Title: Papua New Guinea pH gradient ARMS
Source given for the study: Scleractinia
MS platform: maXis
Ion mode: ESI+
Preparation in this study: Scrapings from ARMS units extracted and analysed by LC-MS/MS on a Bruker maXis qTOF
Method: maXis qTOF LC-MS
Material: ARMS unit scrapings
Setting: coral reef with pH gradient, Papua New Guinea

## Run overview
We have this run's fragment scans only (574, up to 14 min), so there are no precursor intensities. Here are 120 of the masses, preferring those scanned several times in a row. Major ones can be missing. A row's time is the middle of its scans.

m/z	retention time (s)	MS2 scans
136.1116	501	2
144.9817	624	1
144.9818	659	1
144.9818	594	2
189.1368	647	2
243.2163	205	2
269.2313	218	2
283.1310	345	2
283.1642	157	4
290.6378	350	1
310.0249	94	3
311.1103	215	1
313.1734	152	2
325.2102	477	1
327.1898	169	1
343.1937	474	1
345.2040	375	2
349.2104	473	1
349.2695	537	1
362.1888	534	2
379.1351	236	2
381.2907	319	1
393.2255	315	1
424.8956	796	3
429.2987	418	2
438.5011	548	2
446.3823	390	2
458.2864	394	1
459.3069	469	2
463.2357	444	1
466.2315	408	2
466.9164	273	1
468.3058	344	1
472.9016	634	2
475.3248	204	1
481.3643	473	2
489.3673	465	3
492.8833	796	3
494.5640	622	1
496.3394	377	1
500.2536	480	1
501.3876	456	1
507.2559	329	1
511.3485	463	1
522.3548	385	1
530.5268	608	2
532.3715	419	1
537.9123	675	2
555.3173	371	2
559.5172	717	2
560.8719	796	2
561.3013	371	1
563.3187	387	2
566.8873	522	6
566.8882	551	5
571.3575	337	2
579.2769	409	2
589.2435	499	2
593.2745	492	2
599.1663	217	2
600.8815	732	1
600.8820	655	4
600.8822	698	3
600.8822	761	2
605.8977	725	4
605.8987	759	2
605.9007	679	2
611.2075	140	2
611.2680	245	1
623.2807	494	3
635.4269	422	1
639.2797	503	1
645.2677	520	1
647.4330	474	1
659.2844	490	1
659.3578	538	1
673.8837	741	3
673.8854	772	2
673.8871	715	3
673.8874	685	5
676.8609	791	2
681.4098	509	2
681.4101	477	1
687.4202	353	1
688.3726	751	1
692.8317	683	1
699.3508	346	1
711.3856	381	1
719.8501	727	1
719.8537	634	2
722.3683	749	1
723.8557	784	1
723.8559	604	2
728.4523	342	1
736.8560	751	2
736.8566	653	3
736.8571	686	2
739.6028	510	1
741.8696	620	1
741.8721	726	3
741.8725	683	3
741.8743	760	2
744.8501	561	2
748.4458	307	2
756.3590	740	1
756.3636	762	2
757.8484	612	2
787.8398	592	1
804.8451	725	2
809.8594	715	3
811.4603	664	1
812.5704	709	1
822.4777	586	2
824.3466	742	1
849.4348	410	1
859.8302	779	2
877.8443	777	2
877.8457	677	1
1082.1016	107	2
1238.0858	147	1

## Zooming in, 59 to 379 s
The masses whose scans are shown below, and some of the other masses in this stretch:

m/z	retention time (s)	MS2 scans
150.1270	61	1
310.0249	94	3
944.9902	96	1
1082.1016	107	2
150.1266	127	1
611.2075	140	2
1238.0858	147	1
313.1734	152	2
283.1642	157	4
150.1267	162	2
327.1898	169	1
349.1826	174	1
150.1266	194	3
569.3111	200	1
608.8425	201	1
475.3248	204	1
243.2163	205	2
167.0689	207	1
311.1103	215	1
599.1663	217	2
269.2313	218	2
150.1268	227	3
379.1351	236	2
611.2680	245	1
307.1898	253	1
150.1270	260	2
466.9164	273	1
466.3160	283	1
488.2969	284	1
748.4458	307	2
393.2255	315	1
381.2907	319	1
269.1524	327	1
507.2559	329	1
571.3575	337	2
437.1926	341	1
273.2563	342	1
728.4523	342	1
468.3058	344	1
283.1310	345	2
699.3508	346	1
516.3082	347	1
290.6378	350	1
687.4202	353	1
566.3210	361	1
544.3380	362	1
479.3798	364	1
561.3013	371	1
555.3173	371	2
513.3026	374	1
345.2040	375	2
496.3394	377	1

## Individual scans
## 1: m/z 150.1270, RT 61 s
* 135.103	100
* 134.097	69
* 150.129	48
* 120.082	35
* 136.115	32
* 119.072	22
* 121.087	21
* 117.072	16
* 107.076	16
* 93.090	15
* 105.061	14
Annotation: Ion formula C10H16N+; adduct and structure open. Confidence 1.00. Likely class: Pyridines and derivatives.
Assigned peaks: 120.082: C8H10N+ loss of C2H6; 134.097: C9H12N+ loss of CH4; 150.129: C10H16N+ (precursor)

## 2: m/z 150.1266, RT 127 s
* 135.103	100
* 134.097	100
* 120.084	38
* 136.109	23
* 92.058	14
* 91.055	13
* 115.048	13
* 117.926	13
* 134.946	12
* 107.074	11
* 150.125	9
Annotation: Ion formula C10H16N+; adduct and structure open. Confidence 1.00. Likely class: Pyridines and derivatives.
Assigned peaks: 91.055: C7H7+ loss of C3H9N; 134.097: C9H12N+ loss of CH4

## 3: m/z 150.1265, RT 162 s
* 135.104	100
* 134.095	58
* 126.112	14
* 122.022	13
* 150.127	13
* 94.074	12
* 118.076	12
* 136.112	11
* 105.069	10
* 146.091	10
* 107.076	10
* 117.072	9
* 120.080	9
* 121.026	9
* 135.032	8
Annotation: Best ion formula, uncertain: C10H16N+. Confidence 0.81.
Assigned peaks: 105.069: C8H9+ loss of C2H7N; 120.080: C8H10N+ loss of C2H6; 134.095: C9H12N+ loss of CH4; 136.112: C9H14N+ loss of CH2; 150.127: C10H16N+ (precursor)

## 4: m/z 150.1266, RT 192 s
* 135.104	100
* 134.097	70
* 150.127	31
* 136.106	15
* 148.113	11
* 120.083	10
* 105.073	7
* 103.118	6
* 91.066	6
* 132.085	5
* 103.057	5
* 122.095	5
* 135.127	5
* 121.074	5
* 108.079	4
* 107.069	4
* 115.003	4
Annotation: Best ion formula, uncertain: C10H16N+. A better scan would help confirm this. Confidence 0.58.
Assigned peaks: 108.079: C7H10N+ loss of C3H6; 122.095: C8H12N+ loss of C2H4; 134.097: C9H12N+ loss of CH4; 150.127: C10H16N+ (precursor)

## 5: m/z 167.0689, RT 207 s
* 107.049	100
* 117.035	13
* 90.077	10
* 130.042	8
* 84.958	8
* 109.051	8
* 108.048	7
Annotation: Tentatively 3-(4-hydroxyphenyl)propionic acid, O=C(O)CCc1ccc(O)cc1 (C9H10O3, [M+H]+). Confidence 0.61.
Assigned peaks: 107.049: C7H7O+ loss of C2H4O2
Candidates for C9H10O3 [M+H]+, with the chance of each: 3-(4-hydroxyphenyl)propionic acid, O=C(O)CCc1ccc(O)cc1 (0.61); not listed (0.39)

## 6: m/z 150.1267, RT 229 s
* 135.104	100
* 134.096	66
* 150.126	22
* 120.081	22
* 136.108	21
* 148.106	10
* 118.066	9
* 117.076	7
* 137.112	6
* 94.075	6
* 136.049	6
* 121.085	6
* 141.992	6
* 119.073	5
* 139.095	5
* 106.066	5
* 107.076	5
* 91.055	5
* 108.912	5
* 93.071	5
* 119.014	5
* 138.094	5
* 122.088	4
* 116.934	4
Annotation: Best ion formula, uncertain: C10H16N+. A better scan would help confirm this. Confidence 0.72.
Assigned peaks: 91.055: C7H7+ loss of C3H9N; 93.071: C7H9+ loss of C3H7N; 106.066: C7H8N+ loss of C3H8; 120.081: C8H10N+ loss of C2H6; 134.096: C9H12N+ loss of CH4; 150.126: C10H16N+ (precursor)

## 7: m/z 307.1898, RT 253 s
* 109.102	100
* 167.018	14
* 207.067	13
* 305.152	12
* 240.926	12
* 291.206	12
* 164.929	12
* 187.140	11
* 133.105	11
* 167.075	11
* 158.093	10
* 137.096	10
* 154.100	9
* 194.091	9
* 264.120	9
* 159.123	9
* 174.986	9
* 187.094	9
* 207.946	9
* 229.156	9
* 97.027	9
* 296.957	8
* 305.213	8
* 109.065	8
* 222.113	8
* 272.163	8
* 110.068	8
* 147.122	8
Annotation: Best ion formula, uncertain: C18H27O4+. Confidence 0.60.
Assigned peaks: 97.027: C5H5O2+; 109.065: C7H9O+; 109.102: C8H13+; 137.096: C9H13O+; 207.067: C11H11O4+; 229.156: C16H21O+ loss of C2H6O3

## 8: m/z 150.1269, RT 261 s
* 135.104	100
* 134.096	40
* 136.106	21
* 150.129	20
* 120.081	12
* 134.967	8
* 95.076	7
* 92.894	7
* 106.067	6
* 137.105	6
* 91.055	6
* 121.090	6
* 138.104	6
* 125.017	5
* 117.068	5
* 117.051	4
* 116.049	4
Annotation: Best ion formula, uncertain: C10H16N+. A better scan would help confirm this. Confidence 0.86.
Assigned peaks: 91.055: C7H7+ loss of C3H9N; 120.081: C8H10N+ loss of C2H6; 134.096: C9H12N+ loss of CH4; 150.129: C10H16N+ (precursor)

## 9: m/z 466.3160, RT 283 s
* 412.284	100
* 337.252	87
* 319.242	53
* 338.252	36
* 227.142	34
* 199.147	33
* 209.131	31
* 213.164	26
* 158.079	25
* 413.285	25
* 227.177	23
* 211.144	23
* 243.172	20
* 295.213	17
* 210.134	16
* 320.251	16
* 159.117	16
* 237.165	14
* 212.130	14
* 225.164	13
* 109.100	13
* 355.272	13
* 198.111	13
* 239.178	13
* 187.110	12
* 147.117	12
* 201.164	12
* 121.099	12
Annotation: Tentatively glycocholic acid, CC(CCC(=O)NCC(=O)O)C1CCC2C3C(O)CC4CC(O)CCC4(C)C3CC(O)C12C (C26H43NO6, [M+H]+). Confidence 0.54. Likely class: Steroids and steroid derivatives.
Assigned peaks: 109.100: C8H13+; 121.099: C9H13+; 147.117: C11H15+; 158.079: C7H12NO3+; 159.117: C12H15+; 187.110: C13H15O+; 198.111: C10H16NO3+; 199.147: C15H19+; 201.164: C15H21+; 209.131: C16H17+; 210.134: C8H20NO5+; 213.164: C16H21+; 225.164: C17H21+; 227.142: C16H19O+; 227.177: C17H23+; 237.165: C18H21+; 239.178: C18H23+; 243.172: C17H23O+; 319.242: C24H31+; 337.252: C24H33O+; 338.252: C16H36NO6+; 412.284: C26H38NO3+ loss of 3 H2O
Candidates for C26H43NO6 [M+H]+, with the chance of each: glycocholic acid, CC(CCC(=O)NCC(=O)O)C1CCC2C3C(O)CC4CC(O)CCC4(C)C3CC(O)C12C (0.54); CC(CCC(=O)NCC(=O)O)C1CCC2C3(O)CCC4CC(O)CCC4(C)C3CC(O)C12C (0.06); not listed (0.40)

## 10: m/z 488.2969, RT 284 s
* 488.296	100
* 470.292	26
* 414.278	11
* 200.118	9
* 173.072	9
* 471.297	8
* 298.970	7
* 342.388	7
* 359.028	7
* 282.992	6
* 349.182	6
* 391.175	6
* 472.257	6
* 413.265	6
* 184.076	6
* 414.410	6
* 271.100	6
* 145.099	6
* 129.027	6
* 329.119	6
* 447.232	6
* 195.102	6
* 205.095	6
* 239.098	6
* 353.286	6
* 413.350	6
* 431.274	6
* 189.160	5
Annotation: Appears at about the same time as scan 9, and together they fit one molecule, C26H43NO6, as [M+H]+ there and [M+Na]+ here. The ion is then C26H43NNaO6+.

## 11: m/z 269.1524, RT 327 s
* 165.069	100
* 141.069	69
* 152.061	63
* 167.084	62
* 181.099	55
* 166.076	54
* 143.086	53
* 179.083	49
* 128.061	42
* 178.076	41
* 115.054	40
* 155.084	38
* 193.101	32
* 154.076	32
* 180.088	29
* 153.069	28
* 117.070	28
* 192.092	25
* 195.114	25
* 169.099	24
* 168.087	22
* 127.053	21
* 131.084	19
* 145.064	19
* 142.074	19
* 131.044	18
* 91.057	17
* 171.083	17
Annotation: Best ion formula, uncertain: C18H21O2+. Confidence 0.60.
Assigned peaks: 115.054: C9H7+; 117.070: C9H9+; 127.053: C10H7+; 131.084: C10H11+; 141.069: C11H9+; 143.086: C11H11+; 145.064: C10H9O+; 153.069: C12H9+; 155.084: C12H11+; 165.069: C13H9+; 167.084: C13H11+; 169.099: C13H13+; 179.083: C14H11+ loss of C4H10O2; 181.099: C14H13+ loss of C4H8O2; 193.101: C15H13+ loss of C3H8O2; 195.114: C15H15+ loss of C3H6O2

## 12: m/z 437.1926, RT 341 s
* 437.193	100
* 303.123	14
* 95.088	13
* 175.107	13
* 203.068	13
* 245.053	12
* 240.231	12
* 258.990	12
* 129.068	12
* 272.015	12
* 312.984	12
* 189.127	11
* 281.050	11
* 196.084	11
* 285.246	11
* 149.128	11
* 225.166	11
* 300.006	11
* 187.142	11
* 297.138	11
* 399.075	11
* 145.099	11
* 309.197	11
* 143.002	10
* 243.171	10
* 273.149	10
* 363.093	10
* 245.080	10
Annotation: Best ion formula, uncertain: C24H30NaO6+. This ion alone may not settle the call.

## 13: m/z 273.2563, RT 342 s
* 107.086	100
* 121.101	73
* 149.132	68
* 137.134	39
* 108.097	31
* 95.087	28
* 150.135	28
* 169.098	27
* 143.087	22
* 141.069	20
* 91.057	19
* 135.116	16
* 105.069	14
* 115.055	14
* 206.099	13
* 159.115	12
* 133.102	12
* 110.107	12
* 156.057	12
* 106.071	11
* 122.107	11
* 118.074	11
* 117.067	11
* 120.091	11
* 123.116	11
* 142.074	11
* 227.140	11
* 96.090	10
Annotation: Best ion formula, uncertain: C20H33+.

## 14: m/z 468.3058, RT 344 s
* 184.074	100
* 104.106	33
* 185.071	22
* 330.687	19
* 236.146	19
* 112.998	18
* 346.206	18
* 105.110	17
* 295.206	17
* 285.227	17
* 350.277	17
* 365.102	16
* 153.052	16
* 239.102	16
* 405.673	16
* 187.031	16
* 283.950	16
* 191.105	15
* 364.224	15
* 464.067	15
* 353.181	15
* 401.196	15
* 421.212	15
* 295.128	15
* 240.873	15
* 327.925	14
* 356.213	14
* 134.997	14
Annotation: Best ion formula, uncertain: C22H47NO7P+. Much of the strong signal is not assigned to this ion.

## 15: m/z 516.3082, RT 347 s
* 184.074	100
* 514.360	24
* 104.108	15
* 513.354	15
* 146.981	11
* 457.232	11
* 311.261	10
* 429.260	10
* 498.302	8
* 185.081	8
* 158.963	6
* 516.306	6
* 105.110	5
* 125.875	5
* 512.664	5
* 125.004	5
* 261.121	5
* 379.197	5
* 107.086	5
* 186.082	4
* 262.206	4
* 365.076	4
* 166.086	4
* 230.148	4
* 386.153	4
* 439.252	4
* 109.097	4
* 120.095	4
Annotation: Likely the lipid LPC 18:4 (C26H46NO7P, [M+H]+). Confidence 0.76.
Assigned peaks: 104.108: C5H14NO+; 107.086: C8H11+; 166.086: C9H12NO2+; 185.081: C9H13O4+; 457.232: C23H38O7P+ loss of C3H9N; 498.302: C26H45NO6P+ loss of H2O; 516.306: C26H47NO7P+ (precursor)

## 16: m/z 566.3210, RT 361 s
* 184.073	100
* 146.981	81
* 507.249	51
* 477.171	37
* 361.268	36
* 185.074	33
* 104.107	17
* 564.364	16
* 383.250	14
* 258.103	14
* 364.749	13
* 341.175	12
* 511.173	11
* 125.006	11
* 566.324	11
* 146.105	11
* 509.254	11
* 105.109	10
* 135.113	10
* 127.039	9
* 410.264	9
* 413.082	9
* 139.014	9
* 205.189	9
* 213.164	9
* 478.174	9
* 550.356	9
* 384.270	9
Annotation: Best ion formula, uncertain: C28H50NNaO7P+. Confidence 0.58.
Assigned peaks: 104.107: C5H14NO+; 127.039: C6H7O3+; 146.981: C2H5NaO4P+; 213.164: C16H21+; 507.249: C25H41NaO7P+ loss of C3H9N; 566.324: C28H50NNaO7P+ (precursor)

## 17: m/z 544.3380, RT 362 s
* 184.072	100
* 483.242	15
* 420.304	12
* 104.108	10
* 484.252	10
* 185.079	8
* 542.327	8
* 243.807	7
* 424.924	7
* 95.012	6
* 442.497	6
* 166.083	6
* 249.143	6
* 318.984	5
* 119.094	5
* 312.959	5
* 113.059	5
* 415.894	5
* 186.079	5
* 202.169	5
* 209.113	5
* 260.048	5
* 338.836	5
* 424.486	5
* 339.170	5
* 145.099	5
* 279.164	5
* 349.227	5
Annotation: Best ion formula, uncertain: C28H51NO7P+. Confidence 0.60. Likely class: Glycerophospholipids.
Assigned peaks: 95.012: C5H3O2+; 104.108: C5H14NO+; 113.059: C6H9O2+; 184.072: C5H15NO4P+; 185.079: C9H13O4+; 339.170: C18H28O4P+

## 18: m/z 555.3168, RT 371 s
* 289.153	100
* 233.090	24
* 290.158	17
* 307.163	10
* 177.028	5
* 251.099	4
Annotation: Ion formula C24H54NaO8P2+; adduct and structure open. Confidence 0.98. Likely class: Organic phosphoric acids and derivatives.
Assigned peaks: 177.028: C4H11NaO4P+; 233.090: C8H19NaO4P+

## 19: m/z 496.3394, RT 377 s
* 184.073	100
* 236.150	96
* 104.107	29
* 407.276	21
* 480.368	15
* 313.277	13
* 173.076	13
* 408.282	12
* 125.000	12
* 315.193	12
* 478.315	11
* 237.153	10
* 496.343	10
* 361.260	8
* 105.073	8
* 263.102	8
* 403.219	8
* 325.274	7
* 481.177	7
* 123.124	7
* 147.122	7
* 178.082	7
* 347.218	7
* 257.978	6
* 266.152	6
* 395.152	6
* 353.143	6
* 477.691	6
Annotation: Ion formula C24H51NO7P+; adduct and structure open. Confidence 0.97. Likely class: Glycerophospholipids.
Assigned peaks: 104.107: C5H14NO+; 125.000: C2H6O4P+; 263.102: C11H20O5P+; 315.193: C13H32O6P+; 325.274: C20H37O3+; 408.282: C20H43NO5P+ loss of C4H8O2; 496.343: C24H51NO7P+ (precursor)

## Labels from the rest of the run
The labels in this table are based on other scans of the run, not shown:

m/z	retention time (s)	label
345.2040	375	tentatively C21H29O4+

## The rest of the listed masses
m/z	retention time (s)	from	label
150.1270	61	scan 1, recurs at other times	C10H16N+ (perhaps background, or a peak's tail)
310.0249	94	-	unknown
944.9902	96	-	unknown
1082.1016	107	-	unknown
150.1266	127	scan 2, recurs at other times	C10H16N+ (perhaps background, or a peak's tail)
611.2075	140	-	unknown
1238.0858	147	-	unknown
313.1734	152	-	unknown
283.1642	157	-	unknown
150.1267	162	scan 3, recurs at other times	tentatively C10H16N+ (perhaps background, or a peak's tail)
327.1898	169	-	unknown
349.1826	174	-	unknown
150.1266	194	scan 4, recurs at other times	tentatively C10H16N+ (perhaps background, or a peak's tail)
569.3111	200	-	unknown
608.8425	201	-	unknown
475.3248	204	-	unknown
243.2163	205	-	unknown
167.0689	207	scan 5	tentatively 3-(4-hydroxyphenyl)propionic acid, C9H10O3 [M+H]+
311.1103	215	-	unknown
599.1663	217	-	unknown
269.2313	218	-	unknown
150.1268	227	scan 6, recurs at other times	tentatively C10H16N+ (perhaps background, or a peak's tail)
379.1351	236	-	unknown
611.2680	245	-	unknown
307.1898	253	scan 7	tentatively C18H27O4+
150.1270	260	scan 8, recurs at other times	tentatively C10H16N+ (perhaps background, or a peak's tail)
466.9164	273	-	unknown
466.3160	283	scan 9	tentatively glycocholic acid, C26H43NO6 [M+H]+
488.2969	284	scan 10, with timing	probably [M+Na]+ of the molecule that gives 466.3160 (tentatively glycocholic acid)
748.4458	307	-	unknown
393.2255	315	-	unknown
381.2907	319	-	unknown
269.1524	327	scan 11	tentatively C18H21O2+
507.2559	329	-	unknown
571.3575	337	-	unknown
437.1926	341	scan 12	tentatively C24H30NaO6+
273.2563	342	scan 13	tentatively C20H33+
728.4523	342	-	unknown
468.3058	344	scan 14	tentatively C22H47NO7P+ (the spectrum may be mixed)
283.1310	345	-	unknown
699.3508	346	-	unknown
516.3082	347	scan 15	likely LPC 18:4, C26H46NO7P [M+H]+
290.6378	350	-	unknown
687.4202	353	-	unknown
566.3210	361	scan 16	tentatively C28H50NNaO7P+
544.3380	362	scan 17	tentatively C28H51NO7P+
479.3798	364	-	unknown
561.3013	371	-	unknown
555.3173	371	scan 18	C24H54NaO8P2+
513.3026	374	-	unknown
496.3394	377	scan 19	C24H51NO7P+

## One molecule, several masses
- At 283 s, 2 masses probably come from one molecule, tentatively glycocholic acid (C26H43NO6): 466.3160 [M+H]+ and 488.2969 [M+Na]+.